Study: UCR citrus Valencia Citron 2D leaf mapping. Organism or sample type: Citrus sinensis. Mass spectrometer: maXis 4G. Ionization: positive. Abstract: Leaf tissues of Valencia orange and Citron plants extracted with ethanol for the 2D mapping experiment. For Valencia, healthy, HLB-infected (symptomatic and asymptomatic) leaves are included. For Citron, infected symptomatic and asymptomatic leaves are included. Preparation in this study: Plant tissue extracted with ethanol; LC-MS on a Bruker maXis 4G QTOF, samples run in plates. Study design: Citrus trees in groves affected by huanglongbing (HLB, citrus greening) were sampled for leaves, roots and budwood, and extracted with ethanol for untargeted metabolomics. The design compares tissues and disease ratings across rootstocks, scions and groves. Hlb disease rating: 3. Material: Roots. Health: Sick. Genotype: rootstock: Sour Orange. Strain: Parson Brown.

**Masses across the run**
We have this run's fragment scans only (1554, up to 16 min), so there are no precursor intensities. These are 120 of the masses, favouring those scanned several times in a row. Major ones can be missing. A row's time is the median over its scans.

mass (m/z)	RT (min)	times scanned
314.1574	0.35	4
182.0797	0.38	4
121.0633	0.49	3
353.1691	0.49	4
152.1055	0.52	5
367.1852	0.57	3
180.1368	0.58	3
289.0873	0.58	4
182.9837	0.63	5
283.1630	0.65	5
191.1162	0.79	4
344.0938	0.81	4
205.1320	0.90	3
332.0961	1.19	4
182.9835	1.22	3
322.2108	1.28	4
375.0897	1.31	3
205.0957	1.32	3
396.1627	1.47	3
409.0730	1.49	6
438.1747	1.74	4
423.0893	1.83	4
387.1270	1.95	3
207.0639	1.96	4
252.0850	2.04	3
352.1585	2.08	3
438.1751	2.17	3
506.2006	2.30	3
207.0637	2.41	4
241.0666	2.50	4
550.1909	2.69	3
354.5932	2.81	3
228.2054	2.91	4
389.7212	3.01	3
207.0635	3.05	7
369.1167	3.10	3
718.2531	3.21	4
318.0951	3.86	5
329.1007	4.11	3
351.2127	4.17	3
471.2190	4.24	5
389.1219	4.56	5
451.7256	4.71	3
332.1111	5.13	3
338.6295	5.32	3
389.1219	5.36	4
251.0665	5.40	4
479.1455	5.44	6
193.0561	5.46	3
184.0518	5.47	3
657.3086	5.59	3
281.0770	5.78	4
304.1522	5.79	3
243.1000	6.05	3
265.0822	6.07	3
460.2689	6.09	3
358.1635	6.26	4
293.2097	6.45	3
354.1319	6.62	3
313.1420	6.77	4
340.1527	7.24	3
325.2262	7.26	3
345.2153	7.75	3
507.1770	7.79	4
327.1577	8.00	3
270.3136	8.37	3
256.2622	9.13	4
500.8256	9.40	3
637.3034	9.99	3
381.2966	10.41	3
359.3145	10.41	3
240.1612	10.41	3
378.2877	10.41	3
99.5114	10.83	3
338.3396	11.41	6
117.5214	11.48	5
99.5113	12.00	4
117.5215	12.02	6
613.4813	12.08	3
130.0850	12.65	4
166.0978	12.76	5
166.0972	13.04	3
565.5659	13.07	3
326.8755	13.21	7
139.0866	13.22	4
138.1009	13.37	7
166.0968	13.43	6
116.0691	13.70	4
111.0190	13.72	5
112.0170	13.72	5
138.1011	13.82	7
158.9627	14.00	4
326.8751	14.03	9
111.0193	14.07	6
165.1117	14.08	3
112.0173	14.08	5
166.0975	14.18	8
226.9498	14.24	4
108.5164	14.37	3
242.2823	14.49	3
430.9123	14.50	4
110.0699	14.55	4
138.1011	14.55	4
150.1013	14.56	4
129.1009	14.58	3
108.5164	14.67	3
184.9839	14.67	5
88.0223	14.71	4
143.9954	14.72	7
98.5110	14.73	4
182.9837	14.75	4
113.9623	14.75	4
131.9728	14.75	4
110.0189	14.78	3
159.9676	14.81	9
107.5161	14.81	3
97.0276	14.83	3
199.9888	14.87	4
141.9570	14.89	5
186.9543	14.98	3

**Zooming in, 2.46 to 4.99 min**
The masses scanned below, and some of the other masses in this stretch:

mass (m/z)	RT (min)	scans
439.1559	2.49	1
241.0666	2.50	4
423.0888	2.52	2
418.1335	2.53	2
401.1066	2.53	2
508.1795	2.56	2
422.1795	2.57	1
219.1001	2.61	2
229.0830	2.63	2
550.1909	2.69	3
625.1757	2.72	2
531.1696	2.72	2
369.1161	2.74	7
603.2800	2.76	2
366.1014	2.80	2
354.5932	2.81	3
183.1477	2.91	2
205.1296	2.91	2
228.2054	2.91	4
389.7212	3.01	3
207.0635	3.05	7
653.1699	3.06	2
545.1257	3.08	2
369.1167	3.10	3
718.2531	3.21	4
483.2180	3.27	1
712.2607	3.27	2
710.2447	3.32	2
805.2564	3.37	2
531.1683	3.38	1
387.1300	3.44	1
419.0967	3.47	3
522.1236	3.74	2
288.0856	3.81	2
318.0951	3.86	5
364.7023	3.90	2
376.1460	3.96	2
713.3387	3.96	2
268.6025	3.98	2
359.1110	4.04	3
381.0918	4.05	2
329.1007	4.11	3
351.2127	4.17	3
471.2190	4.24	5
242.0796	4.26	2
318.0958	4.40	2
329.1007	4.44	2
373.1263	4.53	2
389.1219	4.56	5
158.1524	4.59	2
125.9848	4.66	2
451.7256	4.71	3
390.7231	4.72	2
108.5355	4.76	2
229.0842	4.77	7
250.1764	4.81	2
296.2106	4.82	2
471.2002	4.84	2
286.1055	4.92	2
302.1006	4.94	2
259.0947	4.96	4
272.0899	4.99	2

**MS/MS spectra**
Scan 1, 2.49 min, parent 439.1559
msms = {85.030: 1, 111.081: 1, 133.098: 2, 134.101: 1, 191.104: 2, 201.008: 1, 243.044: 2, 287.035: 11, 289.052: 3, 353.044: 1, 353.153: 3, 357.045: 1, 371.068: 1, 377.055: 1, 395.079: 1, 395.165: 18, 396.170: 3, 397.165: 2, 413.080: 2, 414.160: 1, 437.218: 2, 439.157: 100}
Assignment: Best ion formula, uncertain: C19H28NaO10+.
Peak formulas, by exact mass:
  243.044 C8H12NaO7+
  353.044 C13H14NaO10+ loss of C6H14
  353.153 C16H26NaO7+ loss of C3H2O3
  395.165 C18H28NaO8+ loss of CO2
  439.157 precursor

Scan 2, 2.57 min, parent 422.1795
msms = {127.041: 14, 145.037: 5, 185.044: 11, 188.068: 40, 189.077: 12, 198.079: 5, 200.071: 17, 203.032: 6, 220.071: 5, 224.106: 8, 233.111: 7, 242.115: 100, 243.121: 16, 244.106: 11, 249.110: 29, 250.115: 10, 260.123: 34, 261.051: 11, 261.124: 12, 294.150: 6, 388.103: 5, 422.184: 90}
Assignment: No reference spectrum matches. No confident formula. Neutral losses: C6H10O5 to 260.123, C6H12O6 to 242.115.

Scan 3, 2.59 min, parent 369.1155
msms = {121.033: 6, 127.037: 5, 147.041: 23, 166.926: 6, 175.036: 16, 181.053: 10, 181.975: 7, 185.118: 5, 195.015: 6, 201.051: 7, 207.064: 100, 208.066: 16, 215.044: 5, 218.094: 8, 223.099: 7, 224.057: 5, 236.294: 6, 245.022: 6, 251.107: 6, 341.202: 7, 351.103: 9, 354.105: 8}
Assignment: C17H21O9+; most likely C17H22O10 as [M+H-H2O]+. No structure assigned. This scan alone may not settle the call.
Peak formulas, by exact mass:
  127.037 C6H7O3+
  147.041 C9H7O2+
  201.051 C12H9O3+
  207.064 C11H11O4+
  351.103 C17H19O8+ loss of H2O

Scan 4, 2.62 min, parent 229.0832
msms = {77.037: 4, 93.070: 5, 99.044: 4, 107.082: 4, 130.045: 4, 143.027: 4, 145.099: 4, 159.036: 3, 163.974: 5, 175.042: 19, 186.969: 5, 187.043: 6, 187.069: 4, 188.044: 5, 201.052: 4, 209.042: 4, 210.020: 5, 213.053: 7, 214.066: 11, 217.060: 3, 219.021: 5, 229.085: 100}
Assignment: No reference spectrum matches. No confident formula. Low-mass fragments fit 99.044 C5H7O2+, 93.070 C7H9+.

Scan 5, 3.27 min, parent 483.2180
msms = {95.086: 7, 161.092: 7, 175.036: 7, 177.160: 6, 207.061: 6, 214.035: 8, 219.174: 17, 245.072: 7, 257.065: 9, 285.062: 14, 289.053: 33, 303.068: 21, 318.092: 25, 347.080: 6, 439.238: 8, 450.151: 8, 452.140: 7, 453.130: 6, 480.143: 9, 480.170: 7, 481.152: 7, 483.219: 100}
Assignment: Best ion formula, uncertain: C22H36NaO10+. This ion alone may not settle the call.
Peak formulas, by exact mass:
  95.086 C7H11+
  161.092 C9H14NaO+
  207.061 C9H12NaO4+
  219.174 C15H23O+
  257.065 C11H13O7+
  483.219 precursor

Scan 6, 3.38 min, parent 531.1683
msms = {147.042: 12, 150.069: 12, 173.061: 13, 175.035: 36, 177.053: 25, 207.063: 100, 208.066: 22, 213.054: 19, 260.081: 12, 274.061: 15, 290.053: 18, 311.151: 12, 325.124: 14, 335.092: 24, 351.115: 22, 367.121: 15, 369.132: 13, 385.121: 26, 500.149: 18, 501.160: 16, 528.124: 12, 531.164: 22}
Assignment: C23H31O14+; most likely C23H32O15 as [M+H-H2O]+. No structure assigned. This scan alone may not settle the call.
Chance of each structure for C23H32O15 [M+H-H2O]+:
  Sibiricose A1, COc1cc(C=CC(=O)OCC2OC(OC3(CO)OC(CO)C(O)C3O)C(O)C(O)C2O)cc(OC)c1O 29%
  Sibiricose A6, COc1cc(C=CC(=O)OC2C(O)C(CO)OC2(CO)OC2OC(CO)C(O)C(O)C2O)cc(OC)c1O 8%
  something else 63%
Peak formulas, by exact mass:
  147.042 C9H7O2+
  177.053 C10H9O3+
  207.063 C11H11O4+
  213.054 C13H9O3+
  325.124 C16H21O7+
  335.092 C13H19O10+
  367.121 C14H23O11+
  369.132 C21H21O6+
  385.121 C21H21O7+
  501.160 C22H29O13+ loss of CH2O
  531.164 precursor

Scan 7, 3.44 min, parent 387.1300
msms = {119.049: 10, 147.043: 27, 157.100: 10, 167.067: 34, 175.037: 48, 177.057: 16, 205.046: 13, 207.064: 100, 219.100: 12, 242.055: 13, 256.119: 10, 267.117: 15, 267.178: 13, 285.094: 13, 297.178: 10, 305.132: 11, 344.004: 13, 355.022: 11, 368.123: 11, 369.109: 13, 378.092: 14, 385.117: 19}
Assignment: Best ion formula, uncertain: C17H23O10+.
Peak formulas, by exact mass:
  119.049 C8H7O+
  147.043 C9H7O2+
  157.100 C12H13+
  175.037 C10H7O3+
  205.046 C11H9O4+
  207.064 C11H11O4+
  219.100 C13H15O3+
  285.094 C13H17O7+

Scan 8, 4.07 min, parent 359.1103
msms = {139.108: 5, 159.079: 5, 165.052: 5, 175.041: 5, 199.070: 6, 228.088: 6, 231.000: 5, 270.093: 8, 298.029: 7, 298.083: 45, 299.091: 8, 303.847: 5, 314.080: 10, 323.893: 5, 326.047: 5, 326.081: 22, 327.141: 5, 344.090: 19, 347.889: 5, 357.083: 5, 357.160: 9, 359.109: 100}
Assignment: Ion formula C19H19O7+; adduct and structure open. This scan alone may not settle the call.

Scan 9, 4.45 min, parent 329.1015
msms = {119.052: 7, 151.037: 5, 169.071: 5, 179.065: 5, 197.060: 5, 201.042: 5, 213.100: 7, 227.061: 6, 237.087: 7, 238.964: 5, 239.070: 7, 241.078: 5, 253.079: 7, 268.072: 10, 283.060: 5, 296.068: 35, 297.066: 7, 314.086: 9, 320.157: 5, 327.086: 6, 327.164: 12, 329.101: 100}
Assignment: Best ion formula, uncertain: C18H17O6+.

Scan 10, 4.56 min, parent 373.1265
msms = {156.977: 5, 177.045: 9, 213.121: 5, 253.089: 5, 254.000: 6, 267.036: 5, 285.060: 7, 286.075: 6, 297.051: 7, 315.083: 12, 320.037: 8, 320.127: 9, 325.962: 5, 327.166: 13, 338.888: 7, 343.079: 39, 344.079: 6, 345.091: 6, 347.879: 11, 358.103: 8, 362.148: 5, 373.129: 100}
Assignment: Ion formula C20H21O7+; adduct and structure open. This scan alone may not settle the call.

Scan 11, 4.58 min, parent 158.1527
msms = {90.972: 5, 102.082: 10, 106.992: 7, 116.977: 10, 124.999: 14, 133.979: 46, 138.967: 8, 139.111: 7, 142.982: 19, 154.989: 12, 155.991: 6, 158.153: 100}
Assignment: Best ion formula, uncertain: C9H20NO+. This scan alone may not settle the call.

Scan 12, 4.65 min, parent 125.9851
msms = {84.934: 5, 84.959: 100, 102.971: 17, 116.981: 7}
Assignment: Reads as calcium adduct ion (CaC3H4NO2+). This scan alone may not settle the call.

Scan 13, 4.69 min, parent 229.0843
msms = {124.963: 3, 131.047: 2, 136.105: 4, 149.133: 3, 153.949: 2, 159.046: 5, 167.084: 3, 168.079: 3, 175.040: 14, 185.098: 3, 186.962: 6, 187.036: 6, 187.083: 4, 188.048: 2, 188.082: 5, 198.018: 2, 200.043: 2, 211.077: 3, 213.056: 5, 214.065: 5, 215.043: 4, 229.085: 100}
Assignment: Ion formula C14H13O3+; adduct and structure open. This scan alone may not settle the call.

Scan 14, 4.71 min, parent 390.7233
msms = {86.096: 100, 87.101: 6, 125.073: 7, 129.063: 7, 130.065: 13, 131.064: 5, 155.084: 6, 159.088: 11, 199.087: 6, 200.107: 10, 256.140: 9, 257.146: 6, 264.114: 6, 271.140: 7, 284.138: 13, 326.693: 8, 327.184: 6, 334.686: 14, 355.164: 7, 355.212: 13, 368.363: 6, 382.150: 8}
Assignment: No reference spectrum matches. No confident formula. Low-mass fragments fit 130.065 C9H8N+, 86.096 C5H12N+. Often a marker: 86.096 (leucine or isoleucine immonium); isomers are possible.

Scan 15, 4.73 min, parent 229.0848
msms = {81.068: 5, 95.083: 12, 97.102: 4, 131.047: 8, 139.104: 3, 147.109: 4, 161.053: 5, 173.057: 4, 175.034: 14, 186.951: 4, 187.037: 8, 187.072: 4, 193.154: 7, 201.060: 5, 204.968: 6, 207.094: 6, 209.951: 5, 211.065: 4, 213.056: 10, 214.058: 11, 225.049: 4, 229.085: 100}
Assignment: Ion formula C14H13O3+; adduct and structure open. This scan alone may not settle the call.

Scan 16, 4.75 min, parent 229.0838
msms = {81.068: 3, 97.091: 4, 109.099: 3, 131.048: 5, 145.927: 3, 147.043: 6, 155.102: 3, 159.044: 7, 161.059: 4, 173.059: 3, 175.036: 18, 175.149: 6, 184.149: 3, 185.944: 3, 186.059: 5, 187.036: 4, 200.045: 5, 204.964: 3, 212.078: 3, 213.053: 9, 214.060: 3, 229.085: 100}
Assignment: Ion formula C14H13O3+; adduct and structure open. This scan alone may not settle the call.
Chance of each structure:
  Marmesin, CC(C)(O)C1Cc2cc3ccc(=O)oc3cc2O1 as [M+H-H2O]+ 8%
  angenomalin, C=C(C)C1Cc2c(ccc3ccc(=O)oc23)O1 as [M+H]+ 5%
  2-prop-1-en-2-yl-2,3-dihydrofuro[2,3-g]chromen-6-one, C=C(C)C1Cc2cc3oc(=O)ccc3cc2O1 as [M+H]+ 4%
  something else 83%
Peak formulas, by exact mass:
  81.068 C6H9+
  131.048 C9H7O+ loss of C5H6O2
  147.043 C9H7O2+ loss of C5H6O
  159.044 C10H7O2+ loss of C4H6O
  161.059 C10H9O2+ loss of C4H4O
  173.059 C11H9O2+ loss of C3H4O
  175.036 C10H7O3+ loss of C4H6
  187.036 C11H7O3+ loss of C3H6
  213.053 C13H9O3+ loss of CH4
  229.085 precursor

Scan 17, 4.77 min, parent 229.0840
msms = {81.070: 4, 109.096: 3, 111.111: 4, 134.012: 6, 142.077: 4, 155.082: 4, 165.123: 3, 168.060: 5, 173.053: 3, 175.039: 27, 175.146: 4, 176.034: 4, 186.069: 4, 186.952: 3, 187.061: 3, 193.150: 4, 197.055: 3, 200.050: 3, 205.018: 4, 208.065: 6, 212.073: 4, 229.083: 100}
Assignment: Ion formula C14H13O3+; adduct and structure open. This scan alone may not settle the call.

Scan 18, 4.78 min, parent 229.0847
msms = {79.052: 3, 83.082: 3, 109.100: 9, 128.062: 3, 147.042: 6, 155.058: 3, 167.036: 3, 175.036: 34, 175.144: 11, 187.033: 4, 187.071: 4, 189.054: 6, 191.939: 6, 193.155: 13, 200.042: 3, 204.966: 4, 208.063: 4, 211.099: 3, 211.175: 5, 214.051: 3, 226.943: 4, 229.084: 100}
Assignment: Ion formula C14H13O3+; adduct and structure open. This scan alone may not settle the call.

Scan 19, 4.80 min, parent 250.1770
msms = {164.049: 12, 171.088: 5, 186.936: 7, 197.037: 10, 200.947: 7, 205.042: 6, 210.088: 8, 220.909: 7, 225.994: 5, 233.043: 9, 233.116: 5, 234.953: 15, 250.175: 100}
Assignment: Best ion formula, uncertain: C13H25NNaO2+. This ion alone may not settle the call.

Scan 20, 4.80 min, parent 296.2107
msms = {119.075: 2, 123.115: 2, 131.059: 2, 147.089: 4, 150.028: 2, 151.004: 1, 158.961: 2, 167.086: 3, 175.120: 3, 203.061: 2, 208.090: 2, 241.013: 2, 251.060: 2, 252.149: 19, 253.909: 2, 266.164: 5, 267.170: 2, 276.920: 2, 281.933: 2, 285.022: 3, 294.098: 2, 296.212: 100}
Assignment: C19H26N3+; most likely C19H25N3 as [M+H]+. No structure assigned. This scan alone may not settle the call.
Chance of each structure for C19H25N3 [M+H]+:
  CCN(CC)c1ccc(C(=N)c2ccc(N(C)C)cc2)cc1 9%
  4-(1,3-dimethyl-2H-benzimidazol-2-yl)-N,N-diethylaniline, CCN(CC)c1ccc(C2N(C)c3ccccc3N2C)cc1 3%
  something else 88%
Peak formulas, by exact mass:
  123.115 C9H15+
  131.059 C8H7N2+
  147.089 C9H11N2+
  175.120 C11H15N2+
  252.149 C16H18N3+ loss of C3H8
  266.164 C17H20N3+ loss of C2H6
  296.212 precursor

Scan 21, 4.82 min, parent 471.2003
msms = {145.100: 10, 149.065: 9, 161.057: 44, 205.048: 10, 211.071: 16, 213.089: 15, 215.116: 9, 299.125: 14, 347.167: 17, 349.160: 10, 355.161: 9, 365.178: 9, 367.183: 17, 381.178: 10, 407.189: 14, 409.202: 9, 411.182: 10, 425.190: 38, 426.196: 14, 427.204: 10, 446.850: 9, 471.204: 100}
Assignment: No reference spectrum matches. No confident formula. Neutral losses: CO2 to 427.204, CH2O2 to 425.190.

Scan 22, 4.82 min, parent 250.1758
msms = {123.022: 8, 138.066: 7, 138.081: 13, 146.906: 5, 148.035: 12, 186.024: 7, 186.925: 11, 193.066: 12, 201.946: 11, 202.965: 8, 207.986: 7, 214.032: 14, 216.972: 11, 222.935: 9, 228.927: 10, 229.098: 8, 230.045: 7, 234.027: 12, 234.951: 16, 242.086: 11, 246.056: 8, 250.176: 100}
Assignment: Best ion formula, uncertain: C13H25NNaO2+. This ion alone may not settle the call. Some main peaks are unassigned, so the spectrum may be mixed.

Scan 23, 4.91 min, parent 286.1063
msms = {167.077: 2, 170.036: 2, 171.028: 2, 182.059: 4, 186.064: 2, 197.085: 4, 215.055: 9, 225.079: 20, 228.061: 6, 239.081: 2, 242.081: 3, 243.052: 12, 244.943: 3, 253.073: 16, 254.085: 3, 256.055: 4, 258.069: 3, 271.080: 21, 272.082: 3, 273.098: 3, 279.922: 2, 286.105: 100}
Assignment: C16H16NO4+; most likely C16H15NO4 as [M+H]+. No structure assigned. This scan alone may not settle the call.
Chance of each structure for C16H15NO4 [M+H]+:
  Arborinine, COc1cc2c(c(O)c1OC)c(=O)c1ccccc1n2C 9%
  2-hydroxy-1,3-dimethoxy-10-methylacridin-9-one, COc1cc2c(c(OC)c1O)c(=O)c1ccccc1n2C 6%
  1-Hydroxy-3,4-dimethoxy-10-methylacridan-9-one, COc1cc(O)c2c(=O)c3ccccc3n(C)c2c1OC 5%
  something else 80%
Peak formulas, by exact mass:
  182.059 C12H8NO+
  242.081 C14H12NO3+ loss of C2H4O
  286.105 precursor

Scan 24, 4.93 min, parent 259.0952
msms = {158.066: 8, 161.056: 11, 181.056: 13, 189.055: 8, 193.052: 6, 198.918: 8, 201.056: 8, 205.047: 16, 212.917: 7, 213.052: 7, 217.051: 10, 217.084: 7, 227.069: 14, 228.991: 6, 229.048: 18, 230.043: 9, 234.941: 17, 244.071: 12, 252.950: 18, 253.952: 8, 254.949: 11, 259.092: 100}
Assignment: Best ion formula, uncertain: C15H15O4+.

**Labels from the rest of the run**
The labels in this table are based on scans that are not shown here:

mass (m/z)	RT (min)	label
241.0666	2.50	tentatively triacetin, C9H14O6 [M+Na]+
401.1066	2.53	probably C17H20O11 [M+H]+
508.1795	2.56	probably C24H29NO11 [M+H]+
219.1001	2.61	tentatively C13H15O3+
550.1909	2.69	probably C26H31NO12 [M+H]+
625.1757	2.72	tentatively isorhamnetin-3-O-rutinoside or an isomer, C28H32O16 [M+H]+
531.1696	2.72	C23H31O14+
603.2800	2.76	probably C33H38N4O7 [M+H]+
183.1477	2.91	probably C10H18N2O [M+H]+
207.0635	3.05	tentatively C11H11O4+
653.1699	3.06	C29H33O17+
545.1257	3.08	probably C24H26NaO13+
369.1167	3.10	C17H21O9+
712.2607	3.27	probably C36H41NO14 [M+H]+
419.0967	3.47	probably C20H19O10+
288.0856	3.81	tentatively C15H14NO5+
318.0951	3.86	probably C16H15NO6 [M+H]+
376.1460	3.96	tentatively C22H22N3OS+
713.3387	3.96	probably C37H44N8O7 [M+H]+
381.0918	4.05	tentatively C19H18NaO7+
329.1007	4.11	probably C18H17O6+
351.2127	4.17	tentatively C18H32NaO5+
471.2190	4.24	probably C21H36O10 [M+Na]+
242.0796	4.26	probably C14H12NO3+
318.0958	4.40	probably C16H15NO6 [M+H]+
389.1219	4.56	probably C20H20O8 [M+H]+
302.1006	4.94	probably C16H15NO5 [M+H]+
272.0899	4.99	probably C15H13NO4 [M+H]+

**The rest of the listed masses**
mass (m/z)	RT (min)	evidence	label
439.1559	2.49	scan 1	tentatively C19H28NaO10+
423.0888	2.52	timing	probably [M+Na]+ of the molecule that gives 401.1066 (C17H20O11)
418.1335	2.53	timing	probably [M+NH4]+ of the molecule that gives 401.1066 (C17H20O11)
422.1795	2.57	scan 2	unlabelled
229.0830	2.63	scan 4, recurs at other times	unlabelled (perhaps background, or a peak's tail)
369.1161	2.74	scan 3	probably C17H22O10 [M+H-H2O]+
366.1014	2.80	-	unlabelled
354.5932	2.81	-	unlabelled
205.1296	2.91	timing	probably [M+Na]+ of the molecule that gives 183.1477 (C10H18N2O)
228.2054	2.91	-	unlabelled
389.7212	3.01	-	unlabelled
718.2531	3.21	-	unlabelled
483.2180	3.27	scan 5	tentatively C22H36NaO10+
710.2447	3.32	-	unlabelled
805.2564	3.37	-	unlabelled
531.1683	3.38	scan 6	probably C23H32O15 [M+H-H2O]+
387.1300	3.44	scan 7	tentatively C17H23O10+
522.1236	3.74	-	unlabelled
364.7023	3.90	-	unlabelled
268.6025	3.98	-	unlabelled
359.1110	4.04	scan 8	probably C19H19O7+
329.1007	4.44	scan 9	tentatively C18H17O6+
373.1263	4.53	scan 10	probably C20H21O7+
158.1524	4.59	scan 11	tentatively C9H20NO+
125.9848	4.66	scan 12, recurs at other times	probably a calcium adduct ion (perhaps background, or a peak's tail)
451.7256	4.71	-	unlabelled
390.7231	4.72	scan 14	unlabelled
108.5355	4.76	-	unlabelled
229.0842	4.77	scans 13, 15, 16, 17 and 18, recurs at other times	probably C14H13O3+ (perhaps background, or a peak's tail)
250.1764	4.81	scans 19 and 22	tentatively C13H25NNaO2+
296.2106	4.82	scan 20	probably C19H25N3 [M+H]+
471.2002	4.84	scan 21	unlabelled
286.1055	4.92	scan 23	probably C16H15NO4 [M+H]+
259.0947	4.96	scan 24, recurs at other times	tentatively C15H15O4+ (perhaps background, or a peak's tail)

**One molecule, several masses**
- At 2.53 min, 3 masses probably come from one molecule, C17H20O11: 401.1066 [M+H]+, 423.0888 [M+Na]+ and 418.1335 [M+NH4]+.
- At 2.91 min, 2 masses probably come from one molecule, C10H18N2O: 183.1477 [M+H]+ and 205.1296 [M+Na]+.